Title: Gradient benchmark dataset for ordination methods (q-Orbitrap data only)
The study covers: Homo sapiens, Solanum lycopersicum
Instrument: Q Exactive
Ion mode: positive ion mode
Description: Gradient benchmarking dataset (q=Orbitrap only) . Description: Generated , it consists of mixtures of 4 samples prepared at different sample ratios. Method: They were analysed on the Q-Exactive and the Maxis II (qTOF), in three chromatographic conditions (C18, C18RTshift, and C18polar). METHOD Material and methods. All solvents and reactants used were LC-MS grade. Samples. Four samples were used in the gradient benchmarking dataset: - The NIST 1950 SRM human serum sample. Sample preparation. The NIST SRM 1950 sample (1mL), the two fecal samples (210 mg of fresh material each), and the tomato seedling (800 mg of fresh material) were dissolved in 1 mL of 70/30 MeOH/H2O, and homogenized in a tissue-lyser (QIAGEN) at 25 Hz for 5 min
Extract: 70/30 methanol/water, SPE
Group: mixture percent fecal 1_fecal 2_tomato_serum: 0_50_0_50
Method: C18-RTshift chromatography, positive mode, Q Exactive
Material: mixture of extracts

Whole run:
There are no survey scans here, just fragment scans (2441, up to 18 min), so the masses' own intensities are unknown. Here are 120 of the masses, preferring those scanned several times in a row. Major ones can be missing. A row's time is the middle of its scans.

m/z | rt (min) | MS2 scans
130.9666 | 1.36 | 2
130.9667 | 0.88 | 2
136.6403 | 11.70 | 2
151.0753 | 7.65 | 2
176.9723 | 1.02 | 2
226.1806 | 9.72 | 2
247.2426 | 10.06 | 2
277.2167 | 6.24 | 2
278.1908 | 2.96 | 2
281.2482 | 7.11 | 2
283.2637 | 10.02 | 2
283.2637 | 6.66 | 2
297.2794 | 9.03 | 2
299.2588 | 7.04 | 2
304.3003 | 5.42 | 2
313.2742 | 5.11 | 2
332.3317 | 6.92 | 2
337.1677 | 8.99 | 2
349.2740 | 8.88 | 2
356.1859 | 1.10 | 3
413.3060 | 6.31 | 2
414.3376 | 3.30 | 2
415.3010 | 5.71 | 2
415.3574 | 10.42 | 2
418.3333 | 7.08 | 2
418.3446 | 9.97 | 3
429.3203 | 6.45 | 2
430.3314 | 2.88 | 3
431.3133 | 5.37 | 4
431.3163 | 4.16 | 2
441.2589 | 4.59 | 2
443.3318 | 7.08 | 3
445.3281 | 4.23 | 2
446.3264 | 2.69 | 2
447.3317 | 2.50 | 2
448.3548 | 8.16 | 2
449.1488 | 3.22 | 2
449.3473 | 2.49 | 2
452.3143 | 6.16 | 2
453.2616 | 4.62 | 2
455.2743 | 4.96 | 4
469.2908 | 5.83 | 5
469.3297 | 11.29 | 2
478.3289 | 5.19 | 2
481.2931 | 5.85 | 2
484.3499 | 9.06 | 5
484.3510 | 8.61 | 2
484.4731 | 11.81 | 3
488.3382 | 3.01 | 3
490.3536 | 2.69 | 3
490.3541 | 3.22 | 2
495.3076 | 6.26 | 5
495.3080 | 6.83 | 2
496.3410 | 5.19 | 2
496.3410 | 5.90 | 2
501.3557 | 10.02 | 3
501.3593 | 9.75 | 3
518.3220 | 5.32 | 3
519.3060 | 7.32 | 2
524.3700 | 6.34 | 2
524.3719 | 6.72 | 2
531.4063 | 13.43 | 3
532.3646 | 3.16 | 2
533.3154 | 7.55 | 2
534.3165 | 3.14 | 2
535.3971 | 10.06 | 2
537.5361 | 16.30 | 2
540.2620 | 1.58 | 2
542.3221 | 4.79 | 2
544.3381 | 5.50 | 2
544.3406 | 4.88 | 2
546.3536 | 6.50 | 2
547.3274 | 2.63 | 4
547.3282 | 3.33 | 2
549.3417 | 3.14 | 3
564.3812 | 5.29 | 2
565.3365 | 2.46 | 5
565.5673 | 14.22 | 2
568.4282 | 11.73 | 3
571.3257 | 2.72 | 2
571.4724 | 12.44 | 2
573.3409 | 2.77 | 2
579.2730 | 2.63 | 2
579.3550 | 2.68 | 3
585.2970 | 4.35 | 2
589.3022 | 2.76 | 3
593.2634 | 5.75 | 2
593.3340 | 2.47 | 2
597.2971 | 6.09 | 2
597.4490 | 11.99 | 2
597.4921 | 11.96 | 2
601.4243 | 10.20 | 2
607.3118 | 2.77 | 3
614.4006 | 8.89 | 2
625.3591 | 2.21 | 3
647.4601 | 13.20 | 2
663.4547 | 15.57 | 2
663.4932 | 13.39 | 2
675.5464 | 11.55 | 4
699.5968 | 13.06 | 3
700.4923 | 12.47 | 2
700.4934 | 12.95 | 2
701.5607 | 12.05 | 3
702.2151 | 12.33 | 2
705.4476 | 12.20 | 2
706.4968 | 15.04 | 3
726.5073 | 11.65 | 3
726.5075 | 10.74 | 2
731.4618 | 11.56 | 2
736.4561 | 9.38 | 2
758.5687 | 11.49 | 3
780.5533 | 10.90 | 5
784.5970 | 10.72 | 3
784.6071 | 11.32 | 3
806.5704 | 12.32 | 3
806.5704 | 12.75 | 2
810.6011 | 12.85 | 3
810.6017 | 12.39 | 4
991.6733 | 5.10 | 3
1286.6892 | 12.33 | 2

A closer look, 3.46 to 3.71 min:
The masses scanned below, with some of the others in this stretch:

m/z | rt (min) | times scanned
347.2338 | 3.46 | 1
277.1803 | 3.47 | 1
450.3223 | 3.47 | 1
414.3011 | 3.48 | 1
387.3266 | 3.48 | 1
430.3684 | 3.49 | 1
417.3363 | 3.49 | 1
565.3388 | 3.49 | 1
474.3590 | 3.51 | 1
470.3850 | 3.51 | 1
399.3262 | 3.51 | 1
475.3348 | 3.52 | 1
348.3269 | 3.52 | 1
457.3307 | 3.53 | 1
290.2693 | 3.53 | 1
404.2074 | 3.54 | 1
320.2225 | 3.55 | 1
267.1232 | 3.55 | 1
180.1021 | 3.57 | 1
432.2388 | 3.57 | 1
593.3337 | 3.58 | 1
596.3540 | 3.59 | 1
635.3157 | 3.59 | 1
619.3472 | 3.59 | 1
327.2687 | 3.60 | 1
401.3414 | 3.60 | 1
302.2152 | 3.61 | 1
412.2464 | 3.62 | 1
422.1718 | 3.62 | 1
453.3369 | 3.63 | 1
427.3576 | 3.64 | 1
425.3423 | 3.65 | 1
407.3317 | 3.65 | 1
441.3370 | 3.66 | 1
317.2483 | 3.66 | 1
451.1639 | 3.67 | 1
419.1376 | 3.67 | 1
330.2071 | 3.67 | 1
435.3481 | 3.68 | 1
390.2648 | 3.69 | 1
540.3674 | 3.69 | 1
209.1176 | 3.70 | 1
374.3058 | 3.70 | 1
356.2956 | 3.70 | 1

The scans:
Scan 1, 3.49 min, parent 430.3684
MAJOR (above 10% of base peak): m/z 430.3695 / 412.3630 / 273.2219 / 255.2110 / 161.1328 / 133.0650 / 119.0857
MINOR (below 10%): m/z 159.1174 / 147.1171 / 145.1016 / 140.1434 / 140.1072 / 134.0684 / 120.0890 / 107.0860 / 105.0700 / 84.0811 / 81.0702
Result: Ion C28H48NO2+, likely [M+H]+ of C28H47NO2; structure open. (p = 0.98). Likely class: Steroids and steroid derivatives.
Chance of each structure for C28H47NO2 [M+H]+:
28-Methylspirosolan-3-ol, CC1CCC2(OC3CC4C5CCC6CC(O)CCC6(C)C5CCC4(C)C3C2C)N(C)C1 (0.20)
CCC1C2C(CC3C4CCC5CC(O)CCC5(C)C4CCC32C)OC12CCC(C)CN2 (0.13)
COC1CCC2(C)C(CCC3C2CCC2(C)C3CC3OC4(CCC(C)CN4)C(C)C32)C1 (0.08)
not listed (0.59)
Fragment ions:
m/z 81.0702 C6H9+
m/z 84.0811 C5H10N+
m/z 105.0700 C8H9+
m/z 107.0860 C8H11+
m/z 119.0857 C9H11+
m/z 133.0650 C9H9O+
m/z 140.1072 C8H14NO+
m/z 140.1434 C9H18N+
m/z 145.1016 C11H13+
m/z 147.1171 C11H15+
m/z 159.1174 C12H15+
m/z 161.1328 C12H17+
m/z 255.2110 C19H27+ (C9H21NO2 lost)
m/z 273.2219 C19H29O+ (C9H19NO lost)
m/z 430.3695 C28H48NO2+ precursor

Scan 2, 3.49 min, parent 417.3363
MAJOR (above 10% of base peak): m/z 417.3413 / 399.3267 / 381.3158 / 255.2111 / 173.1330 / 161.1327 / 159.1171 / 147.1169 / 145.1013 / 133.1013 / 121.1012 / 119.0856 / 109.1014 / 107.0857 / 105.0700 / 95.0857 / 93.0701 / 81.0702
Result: Ion formula C27H45O3+; adduct and structure open. (p = 1.00). Likely class: Steroids and steroid derivatives.
Fragment ions:
m/z 81.0702 C6H9+
m/z 93.0701 C7H9+
m/z 95.0857 C7H11+
m/z 105.0700 C8H9+
m/z 107.0857 C8H11+
m/z 109.1014 C8H13+
m/z 119.0856 C9H11+
m/z 133.1013 C10H13+
m/z 145.1013 C11H13+
m/z 147.1169 C11H15+
m/z 159.1171 C12H15+
m/z 161.1327 C12H17+
m/z 173.1330 C13H17+
m/z 255.2111 C19H27+ (C8H18O3 lost)
m/z 381.3158 C27H41O+ (2 H2O lost)
m/z 399.3267 C27H43O2+ (H2O lost)
m/z 417.3413 C27H45O3+ precursor

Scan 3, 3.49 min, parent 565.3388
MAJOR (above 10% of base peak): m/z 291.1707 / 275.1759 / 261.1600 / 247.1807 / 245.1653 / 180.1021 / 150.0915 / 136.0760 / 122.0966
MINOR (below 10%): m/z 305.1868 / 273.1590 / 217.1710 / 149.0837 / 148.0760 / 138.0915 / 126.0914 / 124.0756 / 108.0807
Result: Tentative composition C32H45N4O5+. (p = 0.74).
Fragment ions:
m/z 108.0807 C7H10N+
m/z 122.0966 C8H12N+
m/z 124.0756 C7H10NO+
m/z 126.0914 C7H12NO+
m/z 136.0760 C8H10NO+
m/z 148.0760 C9H10NO+
m/z 150.0915 C9H12NO+
m/z 180.1021 C10H14NO2+
m/z 217.1710 C14H21N2+
m/z 245.1653 C15H21N2O+
m/z 247.1807 C15H23N2O+
m/z 261.1600 C15H21N2O2+
m/z 275.1759 C16H23N2O2+
m/z 291.1707 C16H23N2O3+
m/z 305.1868 C17H25N2O3+

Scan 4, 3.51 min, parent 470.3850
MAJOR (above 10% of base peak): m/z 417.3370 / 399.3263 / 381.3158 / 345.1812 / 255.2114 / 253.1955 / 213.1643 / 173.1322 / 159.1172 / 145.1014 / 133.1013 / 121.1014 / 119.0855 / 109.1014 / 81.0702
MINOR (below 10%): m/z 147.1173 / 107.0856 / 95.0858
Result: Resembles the [M+NH4]+ spectrum of trihydroxycholestanoic acid (CC(CCCC(C)C1CCC2C3C(O)CC4CC(O)CCC4(C)C3CC(O)C12C)C(=O)O, m/z 468.3684); the precursor differs by +H2. So [M+NH4]+ of C27H48O5. Likely change: two more hydrogens (a reduced form). The scaffold is a hypothesis.
Fragment ions:
m/z 81.0702 C6H9+
m/z 95.0858 C7H11+
m/z 107.0856 C8H11+
m/z 109.1014 C8H13+
m/z 119.0855 C9H11+
m/z 133.1013 C10H13+
m/z 145.1014 C11H13+
m/z 147.1173 C11H15+
m/z 159.1172 C12H15+
m/z 173.1322 C13H17+
m/z 213.1643 C16H21+
m/z 253.1955 C19H25+
m/z 255.2114 C19H27+
m/z 381.3158 C27H41O+
m/z 399.3263 C27H43O2+
m/z 417.3370 C27H45O3+ (2 H2O + NH3 lost)

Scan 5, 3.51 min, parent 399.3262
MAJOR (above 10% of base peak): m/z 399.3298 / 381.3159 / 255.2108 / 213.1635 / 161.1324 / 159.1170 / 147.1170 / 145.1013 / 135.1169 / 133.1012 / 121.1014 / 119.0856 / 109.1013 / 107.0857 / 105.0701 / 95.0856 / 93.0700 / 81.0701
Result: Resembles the [M+H]+ spectrum of Ergosterol (CC(C)C(C)C=CC(C)C1CCC2C3=CC=C4CC(O)CCC4(C)C3CCC21C, m/z 397.3465); the precursor differs by +O -CH2. So [M+H]+ of C27H42O2. Treat the relationship as a lead only.
Fragment ions:
m/z 81.0701 C6H9+
m/z 93.0700 C7H9+
m/z 95.0856 C7H11+
m/z 105.0701 C8H9+
m/z 107.0857 C8H11+
m/z 109.1013 C8H13+
m/z 119.0856 C9H11+
m/z 133.1012 C10H13+
m/z 135.1169 C10H15+
m/z 145.1013 C11H13+
m/z 147.1170 C11H15+
m/z 159.1170 C12H15+
m/z 161.1324 C12H17+
m/z 213.1635 C16H21+ (C11H22O2 lost)
m/z 255.2108 C19H27+ (C8H16O2 lost)
m/z 381.3159 C27H41O+ (H2O lost)
m/z 399.3298 C27H43O2+ precursor

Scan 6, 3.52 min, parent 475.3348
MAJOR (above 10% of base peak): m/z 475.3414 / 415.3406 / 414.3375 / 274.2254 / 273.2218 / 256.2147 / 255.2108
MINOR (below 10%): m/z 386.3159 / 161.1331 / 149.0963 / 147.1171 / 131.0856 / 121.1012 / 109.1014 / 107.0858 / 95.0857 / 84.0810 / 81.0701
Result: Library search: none. No confident formula. Small ions: 161.1331 C12H17+, 149.0963 C10H13O+, 147.1171 C11H15+, 131.0856 C10H11+, 109.1014 C8H13+, 107.0858 C8H11+, 95.0857 C7H11+, 84.0810 C5H10N+, 81.0701 C6H9+.

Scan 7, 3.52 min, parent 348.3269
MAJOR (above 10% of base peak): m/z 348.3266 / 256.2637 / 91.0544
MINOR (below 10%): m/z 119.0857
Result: Ion formula C23H42NO+; adduct and structure open. (p = 1.00). Likely class: Benzene and substituted derivatives.
Fragment ions:
m/z 91.0544 C7H7+
m/z 119.0857 C9H11+
m/z 256.2637 C16H34NO+ (C7H8 lost)
m/z 348.3266 C23H42NO+ precursor

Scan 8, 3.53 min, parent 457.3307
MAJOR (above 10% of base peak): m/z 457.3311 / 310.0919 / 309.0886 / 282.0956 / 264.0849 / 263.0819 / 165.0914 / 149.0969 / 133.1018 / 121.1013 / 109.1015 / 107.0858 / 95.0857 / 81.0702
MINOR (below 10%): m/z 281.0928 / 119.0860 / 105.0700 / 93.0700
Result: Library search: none. No confident formula. Small ions: 165.0914 C10H13O2+, 133.1018 C10H13+, 119.0860 C9H11+, 109.1015 C8H13+, 107.0858 C8H11+, 105.0700 C8H9+, 95.0857 C7H11+, 93.0700 C7H9+, 81.0702 C6H9+.

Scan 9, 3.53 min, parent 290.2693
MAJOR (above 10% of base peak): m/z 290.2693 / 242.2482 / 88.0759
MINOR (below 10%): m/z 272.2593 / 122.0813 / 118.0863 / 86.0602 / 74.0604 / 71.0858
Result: Tentative composition C16H36NO3+. (p = 0.50).
Fragment ions:
m/z 71.0858 C5H11+
m/z 74.0604 C3H8NO+
m/z 88.0759 C4H10NO+
m/z 118.0863 C5H12NO2+ (C11H24O lost)
m/z 122.0813 C4H12NO3+ (C12H24 lost)
m/z 242.2482 C15H32NO+ (CH4O2 lost)
m/z 272.2593 C16H34NO2+ (H2O lost)
m/z 290.2693 C16H36NO3+ precursor

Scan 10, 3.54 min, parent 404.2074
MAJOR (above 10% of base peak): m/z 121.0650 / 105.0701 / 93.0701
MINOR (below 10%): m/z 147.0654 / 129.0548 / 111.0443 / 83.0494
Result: Ion C22H30NO6+, likely [M+NH4]+ of C22H26O6; structure open. (p = 0.97).
Chance of each structure for C22H26O6 [M+NH4]+:
Cc1ccc(C2OC3COC(c4ccc(C)cc4)OC3C(C(O)CO)O2)cc1 (0.29)
Cc1ccc(C2OCC(C(O)C(O)C3COC(c4ccc(C)cc4)O3)O2)cc1 (0.09)
Cc1ccccc1C1OC2COC(c3ccccc3C)OC2C(C(O)CO)O1 (0.04)
Cc1ccc(C2OCC(C3OC(c4ccc(C)cc4)OC3C(O)CO)O2)cc1 (0.03)
not listed (0.55)
Fragment ions:
m/z 93.0701 C7H9+
m/z 105.0701 C8H9+
m/z 121.0650 C8H9O+
m/z 129.0548 C6H9O3+
m/z 147.0654 C6H11O4+

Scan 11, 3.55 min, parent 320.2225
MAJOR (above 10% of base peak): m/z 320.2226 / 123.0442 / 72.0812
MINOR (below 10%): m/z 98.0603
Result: [M+H]+ of C19H29NO3; a weak lead is 9-(3,4-dihydroxyphenyl)-1-pyrrolidin-1-ylnonan-1-one, O=C(CCCCCCCCc1ccc(O)c(O)c1)N1CCCC1 or something close to it. (p = 0.52). Likely class: Phenols.
Chance of each structure for C19H29NO3 [M+H]+:
9-(3,4-dihydroxyphenyl)-1-pyrrolidin-1-ylnonan-1-one, O=C(CCCCCCCCc1ccc(O)c(O)c1)N1CCCC1 (0.30)
not listed (0.70)
Fragment ions:
m/z 72.0812 C4H10N+
m/z 98.0603 C5H8NO+
m/z 123.0442 C7H7O2+ (C12H23NO lost)
m/z 320.2226 C19H30NO3+ precursor

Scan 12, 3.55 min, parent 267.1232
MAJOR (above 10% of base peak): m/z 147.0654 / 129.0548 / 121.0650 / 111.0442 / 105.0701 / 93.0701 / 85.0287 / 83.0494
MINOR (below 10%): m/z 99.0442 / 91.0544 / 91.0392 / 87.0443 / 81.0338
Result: Ion formula C14H19O5+; adduct and structure open. (p = 1.00).
Fragment ions:
m/z 81.0338 C5H5O+ (C9H14O4 lost)
m/z 83.0494 C5H7O+ (C9H12O4 lost)
m/z 85.0287 C4H5O2+ (C10H14O3 lost)
m/z 91.0392 C3H7O3+ (C11H12O2 lost)
m/z 91.0544 C7H7+ (C7H12O5 lost)
m/z 93.0701 C7H9+ (C7H10O5 lost)
m/z 99.0442 C5H7O2+ (C9H12O3 lost)
m/z 105.0701 C8H9+ (C6H10O5 lost)
m/z 111.0442 C6H7O2+ (C8H12O3 lost)
m/z 121.0650 C8H9O+ (C6H10O4 lost)
m/z 129.0548 C6H9O3+ (C8H10O2 lost)
m/z 147.0654 C6H11O4+ (C8H8O lost)

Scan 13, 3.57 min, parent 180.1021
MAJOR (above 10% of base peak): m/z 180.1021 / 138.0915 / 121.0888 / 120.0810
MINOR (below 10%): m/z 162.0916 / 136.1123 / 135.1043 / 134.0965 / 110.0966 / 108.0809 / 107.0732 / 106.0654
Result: Ion formula C10H14NO2+; adduct and structure open. (p = 1.00). Likely class: Pyridines and derivatives.
Fragment ions:
m/z 110.0966 C7H12N+ (C3H2O2 lost)
m/z 120.0810 C8H10N+ (C2H4O2 lost)
m/z 134.0965 C9H12N+ (CH2O2 lost)
m/z 136.1123 C9H14N+ (CO2 lost)
m/z 138.0915 C8H12NO+ (C2H2O lost)
m/z 162.0916 C10H12NO+ (H2O lost)
m/z 180.1021 C10H14NO2+ precursor

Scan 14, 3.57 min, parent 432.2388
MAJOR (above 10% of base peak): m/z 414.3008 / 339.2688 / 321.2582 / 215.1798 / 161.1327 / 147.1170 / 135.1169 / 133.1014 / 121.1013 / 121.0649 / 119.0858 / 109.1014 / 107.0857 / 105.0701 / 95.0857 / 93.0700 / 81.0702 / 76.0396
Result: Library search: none. No confident formula. Small ions: 161.1327 C12H17+, 147.1170 C11H15+, 135.1169 C10H15+, 133.1014 C10H13+, 121.0649 C8H9O+, 119.0858 C9H11+, 109.1014 C8H13+, 107.0857 C8H11+, 105.0701 C8H9+, 95.0857 C7H11+, 93.0700 C7H9+, 81.0702 C6H9+, 76.0396 C2H6NO2+.

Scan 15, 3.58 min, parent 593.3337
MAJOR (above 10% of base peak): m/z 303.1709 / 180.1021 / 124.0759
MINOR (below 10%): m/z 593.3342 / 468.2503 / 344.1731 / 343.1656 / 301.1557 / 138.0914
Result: Ion C33H45N4O6+, likely [M+H]+ of C33H44N4O6; structure open. (p = 0.98). Likely class: Tetrapyrroles and derivatives.
Chance of each structure for C33H44N4O6 [M+H]+:
Urobilinogen, CCC1=C(C)C(Cc2[nH]c(Cc3[nH]c(CC4NC(=O)C(C)=C4CC)c(C)c3CCC(=O)O)c(CCC(=O)O)c2C)NC1=O (0.62)
CCC1=C(C)C(Cc2[nH]c(Cc3[nH]c(CC4NC(=O)C(CC)=C4C)c(C)c3CCC(=O)O)c(CCC(=O)O)c2C)NC1=O (0.06)
not listed (0.32)
Fragment ions:
m/z 124.0759 C7H10NO+
m/z 180.1021 C10H14NO2+
m/z 303.1709 C17H23N2O3+
m/z 343.1656 C19H23N2O4+
m/z 468.2503 C26H34N3O5+ (C7H11NO lost)
m/z 593.3342 C33H45N4O6+ precursor

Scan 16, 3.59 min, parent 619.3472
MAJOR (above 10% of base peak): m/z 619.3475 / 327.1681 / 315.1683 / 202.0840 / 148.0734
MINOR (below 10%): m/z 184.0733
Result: [M+Na]+ of C33H48N4O6; a weak lead is Stercobilinogen, CCC1C(=O)NC(Cc2[nH]c(Cc3[nH]c(CC4NC(=O)C(C)C4CC)c(C)c3CCC(=O)O)c(CCC(=O)O)c2C)C1C or something close to it. (p = 0.52).
Chance of each structure for C33H48N4O6 [M+Na]+:
Stercobilinogen, CCC1C(=O)NC(Cc2[nH]c(Cc3[nH]c(CC4NC(=O)C(C)C4CC)c(C)c3CCC(=O)O)c(CCC(=O)O)c2C)C1C (0.45)
not listed (0.55)
Fragment ions:
m/z 148.0734 C7H11NNaO+
m/z 202.0840 C10H13NNaO2+
m/z 315.1683 C16H24N2NaO3+
m/z 327.1681 C17H24N2NaO3+
m/z 619.3475 C33H48N4NaO6+ precursor

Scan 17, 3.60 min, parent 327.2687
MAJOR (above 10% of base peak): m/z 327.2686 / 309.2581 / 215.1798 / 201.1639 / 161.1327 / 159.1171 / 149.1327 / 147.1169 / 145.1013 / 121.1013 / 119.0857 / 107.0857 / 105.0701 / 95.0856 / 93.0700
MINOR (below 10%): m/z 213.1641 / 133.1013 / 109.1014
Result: Ion formula C23H35O+; adduct and structure open. (p = 1.00). Likely class: Steroids and steroid derivatives.
Fragment ions:
m/z 93.0700 C7H9+
m/z 95.0856 C7H11+
m/z 105.0701 C8H9+
m/z 107.0857 C8H11+
m/z 109.1014 C8H13+
m/z 119.0857 C9H11+
m/z 133.1013 C10H13+ (C13H22O lost)
m/z 145.1013 C11H13+ (C12H22O lost)
m/z 147.1169 C11H15+ (C12H20O lost)
m/z 149.1327 C11H17+ (C12H18O lost)
m/z 159.1171 C12H15+ (C11H20O lost)
m/z 161.1327 C12H17+ (C11H18O lost)
m/z 201.1639 C15H21+ (C8H14O lost)
m/z 213.1641 C16H21+ (C7H14O lost)
m/z 215.1798 C16H23+ (C7H12O lost)
m/z 309.2581 C23H33+ (H2O lost)
m/z 327.2686 C23H35O+ precursor

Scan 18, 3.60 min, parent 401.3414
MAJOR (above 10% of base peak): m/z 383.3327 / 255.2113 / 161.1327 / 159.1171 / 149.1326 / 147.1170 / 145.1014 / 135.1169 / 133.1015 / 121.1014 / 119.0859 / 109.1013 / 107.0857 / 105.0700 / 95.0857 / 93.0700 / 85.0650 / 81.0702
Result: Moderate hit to 5beta-Cholestane-3alpha,7alpha,12alpha,26-tetrol, CC12C(O)CC3C(C(O)CC4CC(O)CCC43C)C1CCC2C(C)CCCC(C)CO; C27H48O4 as [M+H-2H2O]+. The formula is firmer than the structure. (Lipids and lipid-like molecules > Steroids and steroid derivatives).
Fragment ions:
m/z 95.0857 C7H11+
m/z 105.0700 C8H9+
m/z 107.0857 C8H11+
m/z 109.1013 C8H13+
m/z 119.0859 C9H11+
m/z 133.1015 C10H13+
m/z 135.1169 C10H15+
m/z 145.1014 C11H13+
m/z 147.1170 C11H15+
m/z 149.1326 C11H17+
m/z 159.1171 C12H15+
m/z 161.1327 C12H17+
m/z 255.2113 C19H27+ (C8H18O2 lost)

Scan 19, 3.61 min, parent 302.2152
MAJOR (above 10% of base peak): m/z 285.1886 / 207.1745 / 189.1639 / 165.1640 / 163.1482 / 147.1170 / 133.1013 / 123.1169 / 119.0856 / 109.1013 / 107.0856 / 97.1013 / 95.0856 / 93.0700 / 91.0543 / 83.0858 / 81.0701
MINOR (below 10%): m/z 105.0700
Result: Tentative composition C16H32NO2S+. (p = 0.81).
Fragment ions:
m/z 81.0701 C6H9+
m/z 83.0858 C6H11+
m/z 91.0543 C7H7+
m/z 93.0700 C7H9+
m/z 95.0856 C7H11+
m/z 97.1013 C7H13+
m/z 105.0700 C8H9+
m/z 107.0856 C8H11+
m/z 109.1013 C8H13+ (C8H19NO2S lost)
m/z 119.0856 C9H11+
m/z 123.1169 C9H15+ (C7H17NO2S lost)
m/z 133.1013 C10H13+
m/z 147.1170 C11H15+
m/z 163.1482 C12H19+
m/z 165.1640 C12H21+ (C4H11NO2S lost)
m/z 189.1639 C14H21+
m/z 207.1745 C14H23O+
m/z 285.1886 C16H29O2S+ (NH3 lost)

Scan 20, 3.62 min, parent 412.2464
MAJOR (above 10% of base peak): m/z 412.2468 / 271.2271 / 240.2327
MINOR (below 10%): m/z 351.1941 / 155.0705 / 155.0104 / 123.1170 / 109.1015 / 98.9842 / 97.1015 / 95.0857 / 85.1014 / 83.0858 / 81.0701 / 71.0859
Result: Level 3: LPE 13:0 | C18H38NO7P | [M+H]+. Branching and the place of the chain on the backbone are not determined.
Fragment ions:
m/z 71.0859 C5H11+
m/z 81.0701 C6H9+
m/z 83.0858 C6H11+
m/z 95.0857 C7H11+
m/z 97.1015 C7H13+
m/z 109.1015 C8H13+
m/z 123.1170 C9H15+
m/z 155.0104 C3H8O5P+
m/z 240.2327 C15H30NO+ (C3H9O6P lost)
m/z 271.2271 C16H31O3+ (C2H8NO4P lost)
m/z 351.1941 C16H32O6P+ (C2H7NO lost)
m/z 412.2468 C18H39NO7P+ precursor

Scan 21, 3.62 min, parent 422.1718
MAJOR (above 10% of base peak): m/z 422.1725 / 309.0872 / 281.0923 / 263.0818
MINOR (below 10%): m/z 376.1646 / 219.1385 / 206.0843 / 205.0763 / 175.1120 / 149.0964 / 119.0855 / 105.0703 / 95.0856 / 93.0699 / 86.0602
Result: Ion C23H24N3O5+, likely [M+H]+ of C23H23N3O5; structure open. (p = 0.82).
Fragment ions:
m/z 86.0602 C4H8NO+
m/z 149.0964 C10H13O+
m/z 263.0818 C16H11N2O2+ (C7H13NO3 lost)
m/z 281.0923 C16H13N2O3+ (C7H11NO2 lost)
m/z 309.0872 C17H13N2O4+ (C6H11NO lost)
m/z 422.1725 C23H24N3O5+ precursor

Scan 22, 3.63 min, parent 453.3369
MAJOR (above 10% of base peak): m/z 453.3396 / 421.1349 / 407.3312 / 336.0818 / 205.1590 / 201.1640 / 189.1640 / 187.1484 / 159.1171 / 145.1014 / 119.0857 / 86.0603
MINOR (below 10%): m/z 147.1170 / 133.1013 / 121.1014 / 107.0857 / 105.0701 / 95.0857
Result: Ion formula C30H45O3+; adduct and structure open. Much of the strong signal is not assigned to this ion.

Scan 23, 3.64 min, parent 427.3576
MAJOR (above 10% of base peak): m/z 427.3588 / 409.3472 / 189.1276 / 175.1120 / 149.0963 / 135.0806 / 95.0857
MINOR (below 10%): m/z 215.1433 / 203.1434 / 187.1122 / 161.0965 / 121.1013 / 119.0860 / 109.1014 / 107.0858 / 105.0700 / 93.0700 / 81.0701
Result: Ion formula C29H47O2+; adduct and structure open. (p = 0.99). Likely class: Prenol lipids.
Chance of each structure for C29H46O2 [M+H]+:
CC(C)=CCCC(C)=CCCC(C)CCCC1(C)CCc2c(C)c(O)c(C)c(C)c2O1 (0.16)
CC(=CCCC1(C)CCc2c(C)cc(C)c(C)c2O1)CCC=C(C)CCCC(C)CO (in silico) (0.08)
not listed (0.76)
Fragment ions:
m/z 81.0701 C6H9+
m/z 93.0700 C7H9+
m/z 95.0857 C7H11+
m/z 105.0700 C8H9+
m/z 107.0858 C8H11+
m/z 109.1014 C8H13+
m/z 119.0860 C9H11+
m/z 135.0806 C9H11O+
m/z 149.0963 C10H13O+
m/z 175.1120 C12H15O+
m/z 189.1276 C13H17O+
m/z 203.1434 C14H19O+
m/z 215.1433 C15H19O+
m/z 409.3472 C29H45O+ (H2O lost)
m/z 427.3588 C29H47O2+ precursor

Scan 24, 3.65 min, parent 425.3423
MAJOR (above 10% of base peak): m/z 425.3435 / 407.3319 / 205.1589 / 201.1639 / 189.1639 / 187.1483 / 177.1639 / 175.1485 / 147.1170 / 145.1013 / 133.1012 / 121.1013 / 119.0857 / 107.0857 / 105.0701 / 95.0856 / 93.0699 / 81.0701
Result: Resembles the [M+H]+ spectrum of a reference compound (CC(=CCCC(C)C1CCC2(C)C3=CCC4C(C)(C)C(=O)CCC4(C)C3CCC12C)C(=O)O, m/z 455.3520); the precursor differs by -CH2O. That gives C29H44O2 ([M+H]+). Treat the relationship as a lead only.
Fragment ions:
m/z 81.0701 C6H9+
m/z 93.0699 C7H9+
m/z 95.0856 C7H11+
m/z 105.0701 C8H9+
m/z 107.0857 C8H11+
m/z 119.0857 C9H11+
m/z 133.1012 C10H13+
m/z 145.1013 C11H13+
m/z 147.1170 C11H15+
m/z 175.1485 C13H19+
m/z 177.1639 C13H21+
m/z 187.1483 C14H19+
m/z 189.1639 C14H21+
m/z 201.1639 C15H21+
m/z 205.1589 C14H21O+
m/z 407.3319 C29H43O+ (H2O lost)
m/z 425.3435 C29H45O2+ precursor

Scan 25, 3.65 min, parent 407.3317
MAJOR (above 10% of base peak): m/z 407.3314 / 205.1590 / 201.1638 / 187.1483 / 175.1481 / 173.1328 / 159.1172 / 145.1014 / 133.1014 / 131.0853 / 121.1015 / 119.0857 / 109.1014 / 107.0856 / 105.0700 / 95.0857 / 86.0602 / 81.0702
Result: Ion formula C29H43O+; adduct and structure open. (p = 0.97).
Fragment ions:
m/z 81.0702 C6H9+
m/z 95.0857 C7H11+
m/z 105.0700 C8H9+
m/z 107.0856 C8H11+
m/z 109.1014 C8H13+
m/z 119.0857 C9H11+
m/z 131.0853 C10H11+
m/z 133.1014 C10H13+
m/z 145.1014 C11H13+
m/z 159.1172 C12H15+
m/z 173.1328 C13H17+
m/z 175.1481 C13H19+
m/z 187.1483 C14H19+
m/z 201.1638 C15H21+
m/z 205.1590 C14H21O+
m/z 407.3314 C29H43O+ precursor

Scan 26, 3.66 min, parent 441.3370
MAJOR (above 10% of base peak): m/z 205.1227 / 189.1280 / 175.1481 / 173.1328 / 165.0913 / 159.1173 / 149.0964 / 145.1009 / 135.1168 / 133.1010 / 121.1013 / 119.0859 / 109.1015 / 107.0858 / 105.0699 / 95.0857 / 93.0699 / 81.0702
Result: [M+H]+ of C29H44O3; a weak lead is 13'-hydroxy-alpha-tocotrienol, CC(=CCCC(C)=CCCC(C)=CCCC1(C)CCc2c(C)c(O)c(C)c(C)c2O1)CO or something close to it. (p = 0.51). Likely class: Prenol lipids.
Chance of each structure for C29H44O3 [M+H]+:
13'-hydroxy-alpha-tocotrienol, CC(=CCCC(C)=CCCC(C)=CCCC1(C)CCc2c(C)c(O)c(C)c(C)c2O1)CO (0.17)
Vatiquinone, CC(C)=CCCC(C)=CCCC(C)=CCCC(C)(O)CCC1=C(C)C(=O)C(C)=C(C)C1=O (0.06)
not listed (0.77)
Fragment ions:
m/z 81.0702 C6H9+
m/z 93.0699 C7H9+
m/z 95.0857 C7H11+
m/z 105.0699 C8H9+
m/z 107.0858 C8H11+
m/z 109.1015 C8H13+
m/z 119.0859 C9H11+
m/z 133.1010 C10H13+
m/z 135.1168 C10H15+
m/z 145.1009 C11H13+
m/z 149.0964 C10H13O+
m/z 159.1173 C12H15+
m/z 165.0913 C10H13O2+
m/z 173.1328 C13H17+
m/z 175.1481 C13H19+
m/z 189.1280 C13H17O+
m/z 205.1227 C13H17O2+

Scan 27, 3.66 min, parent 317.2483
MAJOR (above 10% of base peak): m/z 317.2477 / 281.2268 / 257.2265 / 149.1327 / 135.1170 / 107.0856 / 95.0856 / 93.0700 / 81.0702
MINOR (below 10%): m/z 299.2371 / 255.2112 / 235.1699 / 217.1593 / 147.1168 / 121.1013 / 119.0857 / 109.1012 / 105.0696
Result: Ion formula C21H33O2+; adduct and structure open. (p = 1.00). Likely class: Steroids and steroid derivatives.
Chance of each structure for C21H32O2 [M+H]+:
CC(=O)C1=CCC2C3CCC4CC(O)CCC4(C)C3CCC12C (0.23)
CC(=O)C1CC(=O)C2C3CCC4CCCCC4(C)C3CCC12C (0.03)
not listed (0.74)
Fragment ions:
m/z 81.0702 C6H9+
m/z 93.0700 C7H9+
m/z 95.0856 C7H11+
m/z 105.0696 C8H9+
m/z 107.0856 C8H11+
m/z 109.1012 C8H13+
m/z 119.0857 C9H11+ (C12H22O2 lost)
m/z 135.1170 C10H15+ (C11H18O2 lost)
m/z 147.1168 C11H15+ (C10H18O2 lost)
m/z 149.1327 C11H17+ (C10H16O2 lost)
m/z 217.1593 C15H21O+ (C6H12O lost)
m/z 235.1699 C15H23O2+ (C6H10 lost)
m/z 255.2112 C19H27+ (C2H6O2 lost)
m/z 257.2265 C19H29+ (C2H4O2 lost)
m/z 281.2268 C21H29+ (2 H2O lost)
m/z 299.2371 C21H31O+ (H2O lost)
m/z 317.2477 C21H33O2+ precursor

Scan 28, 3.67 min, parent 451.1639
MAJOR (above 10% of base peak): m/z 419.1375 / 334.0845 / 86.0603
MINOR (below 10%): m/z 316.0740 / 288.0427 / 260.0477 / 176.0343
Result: Ion C22H28ClN2O6+, likely [M+H]+ of C22H27ClN2O6; structure open. (p = 0.99).
Chance of each structure for C22H27ClN2O6 [M+H]+:
CCOC(=O)C1=C(COCCNC(C)=O)N=C(C)C(C(=O)OC)C1c1ccccc1Cl (in silico) (0.22)
not listed (0.78)
Fragment ions:
m/z 86.0603 C4H8NO+
m/z 176.0343 C9H6NO3+
m/z 260.0477 C14H11ClNO2+ (C8H17NO4 lost)
m/z 288.0427 C15H11ClNO3+ (C7H17NO3 lost)
m/z 334.0845 C17H17ClNO4+ (C5H11NO2 lost)
m/z 419.1375 C21H24ClN2O5+ (CH4O lost)

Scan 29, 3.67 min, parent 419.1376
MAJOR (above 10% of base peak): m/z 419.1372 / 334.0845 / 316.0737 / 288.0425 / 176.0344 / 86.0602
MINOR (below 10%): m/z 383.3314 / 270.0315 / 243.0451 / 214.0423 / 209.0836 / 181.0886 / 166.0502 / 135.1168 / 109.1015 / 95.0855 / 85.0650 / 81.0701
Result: Ion C21H24ClN2O5+, likely [M+H]+ of C21H23ClN2O5; structure open. (p = 0.71).
Fragment ions:
m/z 81.0701 C6H9+
m/z 85.0650 C5H9O+
m/z 86.0602 C4H8NO+
m/z 95.0855 C7H11+
m/z 109.1015 C8H13+
m/z 135.1168 C10H15+
m/z 166.0502 C8H8NO3+
m/z 176.0344 C9H6NO3+
m/z 209.0836 C11H14ClN2+
m/z 214.0423 C13H9ClN+
m/z 270.0315 C15H9ClNO2+ (C6H15NO3 lost)
m/z 288.0425 C15H11ClNO3+ (C6H13NO2 lost)
m/z 316.0737 C17H15ClNO3+ (C4H9NO2 lost)
m/z 334.0845 C17H17ClNO4+ (C4H7NO lost)
m/z 419.1372 C21H24ClN2O5+ precursor

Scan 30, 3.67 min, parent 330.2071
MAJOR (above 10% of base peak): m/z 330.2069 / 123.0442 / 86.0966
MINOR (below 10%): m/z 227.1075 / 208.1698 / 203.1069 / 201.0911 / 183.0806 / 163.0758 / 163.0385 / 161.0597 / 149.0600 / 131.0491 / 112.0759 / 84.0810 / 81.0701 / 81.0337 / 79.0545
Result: Ion C20H28NO3+, likely [M+H]+ of C20H27NO3; structure open. (p = 0.77). Likely class: Piperidines.
Chance of each structure for C20H27NO3 [M+H]+:
O=C(C=CC=CCCCCc1ccc(O)c(O)c1)N1CCCCC1 (in silico) (0.18)
not listed (0.82)
Fragment ions:
m/z 79.0545 C6H7+
m/z 81.0337 C5H5O+
m/z 81.0701 C6H9+
m/z 84.0810 C5H10N+
m/z 86.0966 C5H12N+
m/z 112.0759 C6H10NO+
m/z 123.0442 C7H7O2+
m/z 131.0491 C9H7O+ (C11H21NO2 lost)
m/z 149.0600 C9H9O2+ (C11H19NO lost)
m/z 161.0597 C10H9O2+ (C10H19NO lost)
m/z 163.0385 C9H7O3+ (C11H21N lost)
m/z 163.0758 C10H11O2+ (C10H17NO lost)
m/z 183.0806 C13H11O+ (C7H17NO2 lost)
m/z 201.0911 C13H13O2+ (C7H15NO lost)
m/z 203.1069 C13H15O2+ (C7H13NO lost)
m/z 208.1698 C13H22NO+ (C7H6O2 lost)
m/z 227.1075 C15H15O2+ (C5H13NO lost)
m/z 330.2069 C20H28NO3+ precursor

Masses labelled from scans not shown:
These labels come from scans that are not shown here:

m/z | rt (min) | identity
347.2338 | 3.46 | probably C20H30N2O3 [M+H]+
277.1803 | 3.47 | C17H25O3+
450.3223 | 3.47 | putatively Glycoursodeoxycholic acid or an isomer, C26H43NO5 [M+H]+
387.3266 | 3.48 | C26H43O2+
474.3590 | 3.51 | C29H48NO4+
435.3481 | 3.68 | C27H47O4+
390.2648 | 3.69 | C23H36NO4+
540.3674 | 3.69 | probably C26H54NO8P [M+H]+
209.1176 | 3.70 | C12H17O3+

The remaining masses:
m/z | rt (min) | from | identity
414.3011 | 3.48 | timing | probably [M+H-2H2O]+ of the molecule that gives 450.3223 (putatively Glycoursodeoxycholic acid or an isomer)
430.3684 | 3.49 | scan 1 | probably C28H47NO2 [M+H]+
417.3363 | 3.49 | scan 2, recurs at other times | C27H45O3+ (perhaps background, or a peak's tail)
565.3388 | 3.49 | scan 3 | tentatively C32H45N4O5+
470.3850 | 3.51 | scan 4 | probably C27H48O5 [M+NH4]+
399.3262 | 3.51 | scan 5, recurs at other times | probably C27H42O2 [M+H]+ (perhaps background, or a peak's tail)
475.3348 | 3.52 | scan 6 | unassigned
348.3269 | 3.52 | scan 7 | C23H42NO+
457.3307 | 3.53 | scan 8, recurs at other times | unassigned (perhaps background, or a peak's tail)
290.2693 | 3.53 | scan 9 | tentatively C16H36NO3+
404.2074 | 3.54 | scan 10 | probably C22H26O6 [M+NH4]+
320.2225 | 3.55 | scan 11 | tentatively 9-(3,4-dihydroxyphenyl)-1-pyrrolidin-1-ylnonan-1-one or an isomer, C19H29NO3 [M+H]+
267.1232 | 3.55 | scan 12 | C14H19O5+
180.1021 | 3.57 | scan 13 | C10H14NO2+
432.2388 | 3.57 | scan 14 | unassigned
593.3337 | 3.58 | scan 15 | probably C33H44N4O6 [M+H]+
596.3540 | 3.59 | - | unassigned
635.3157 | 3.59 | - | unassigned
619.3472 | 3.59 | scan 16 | tentatively Stercobilinogen or an isomer, C33H48N4O6 [M+Na]+
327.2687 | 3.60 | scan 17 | C23H35O+
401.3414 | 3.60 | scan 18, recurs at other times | tentatively 5beta-Cholestane-3alpha,7alpha,12alpha,26-tetrol or an isomer, C27H48O4 [M+H-2H2O]+ (perhaps background, or a peak's tail)
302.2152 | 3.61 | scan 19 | tentatively C16H32NO2S+
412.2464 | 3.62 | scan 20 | LPE 13:0, C18H38NO7P [M+H]+
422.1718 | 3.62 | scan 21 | probably C23H23N3O5 [M+H]+
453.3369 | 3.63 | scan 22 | probably C30H45O3+ (the spectrum may be mixed)
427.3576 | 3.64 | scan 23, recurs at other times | C29H47O2+ (perhaps background, or a peak's tail)
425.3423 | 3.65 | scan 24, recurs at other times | probably C29H44O2 [M+H]+ (perhaps background, or a peak's tail)
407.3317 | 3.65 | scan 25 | C29H43O+
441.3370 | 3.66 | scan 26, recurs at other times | tentatively 13'-hydroxy-alpha-tocotrienol or an isomer, C29H44O3 [M+H]+ (perhaps background, or a peak's tail)
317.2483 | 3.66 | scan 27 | C21H33O2+
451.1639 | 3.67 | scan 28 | probably C22H27ClN2O6 [M+H]+
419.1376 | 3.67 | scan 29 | probably C21H23ClN2O5 [M+H]+
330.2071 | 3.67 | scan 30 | probably C20H27NO3 [M+H]+
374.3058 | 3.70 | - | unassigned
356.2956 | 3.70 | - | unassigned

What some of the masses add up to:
- At 3.47 min, 2 masses probably come from one molecule, putatively Glycoursodeoxycholic acid or an isomer (C26H43NO5): 450.3223 [M+H]+ and 414.3011 [M+H-2H2O]+.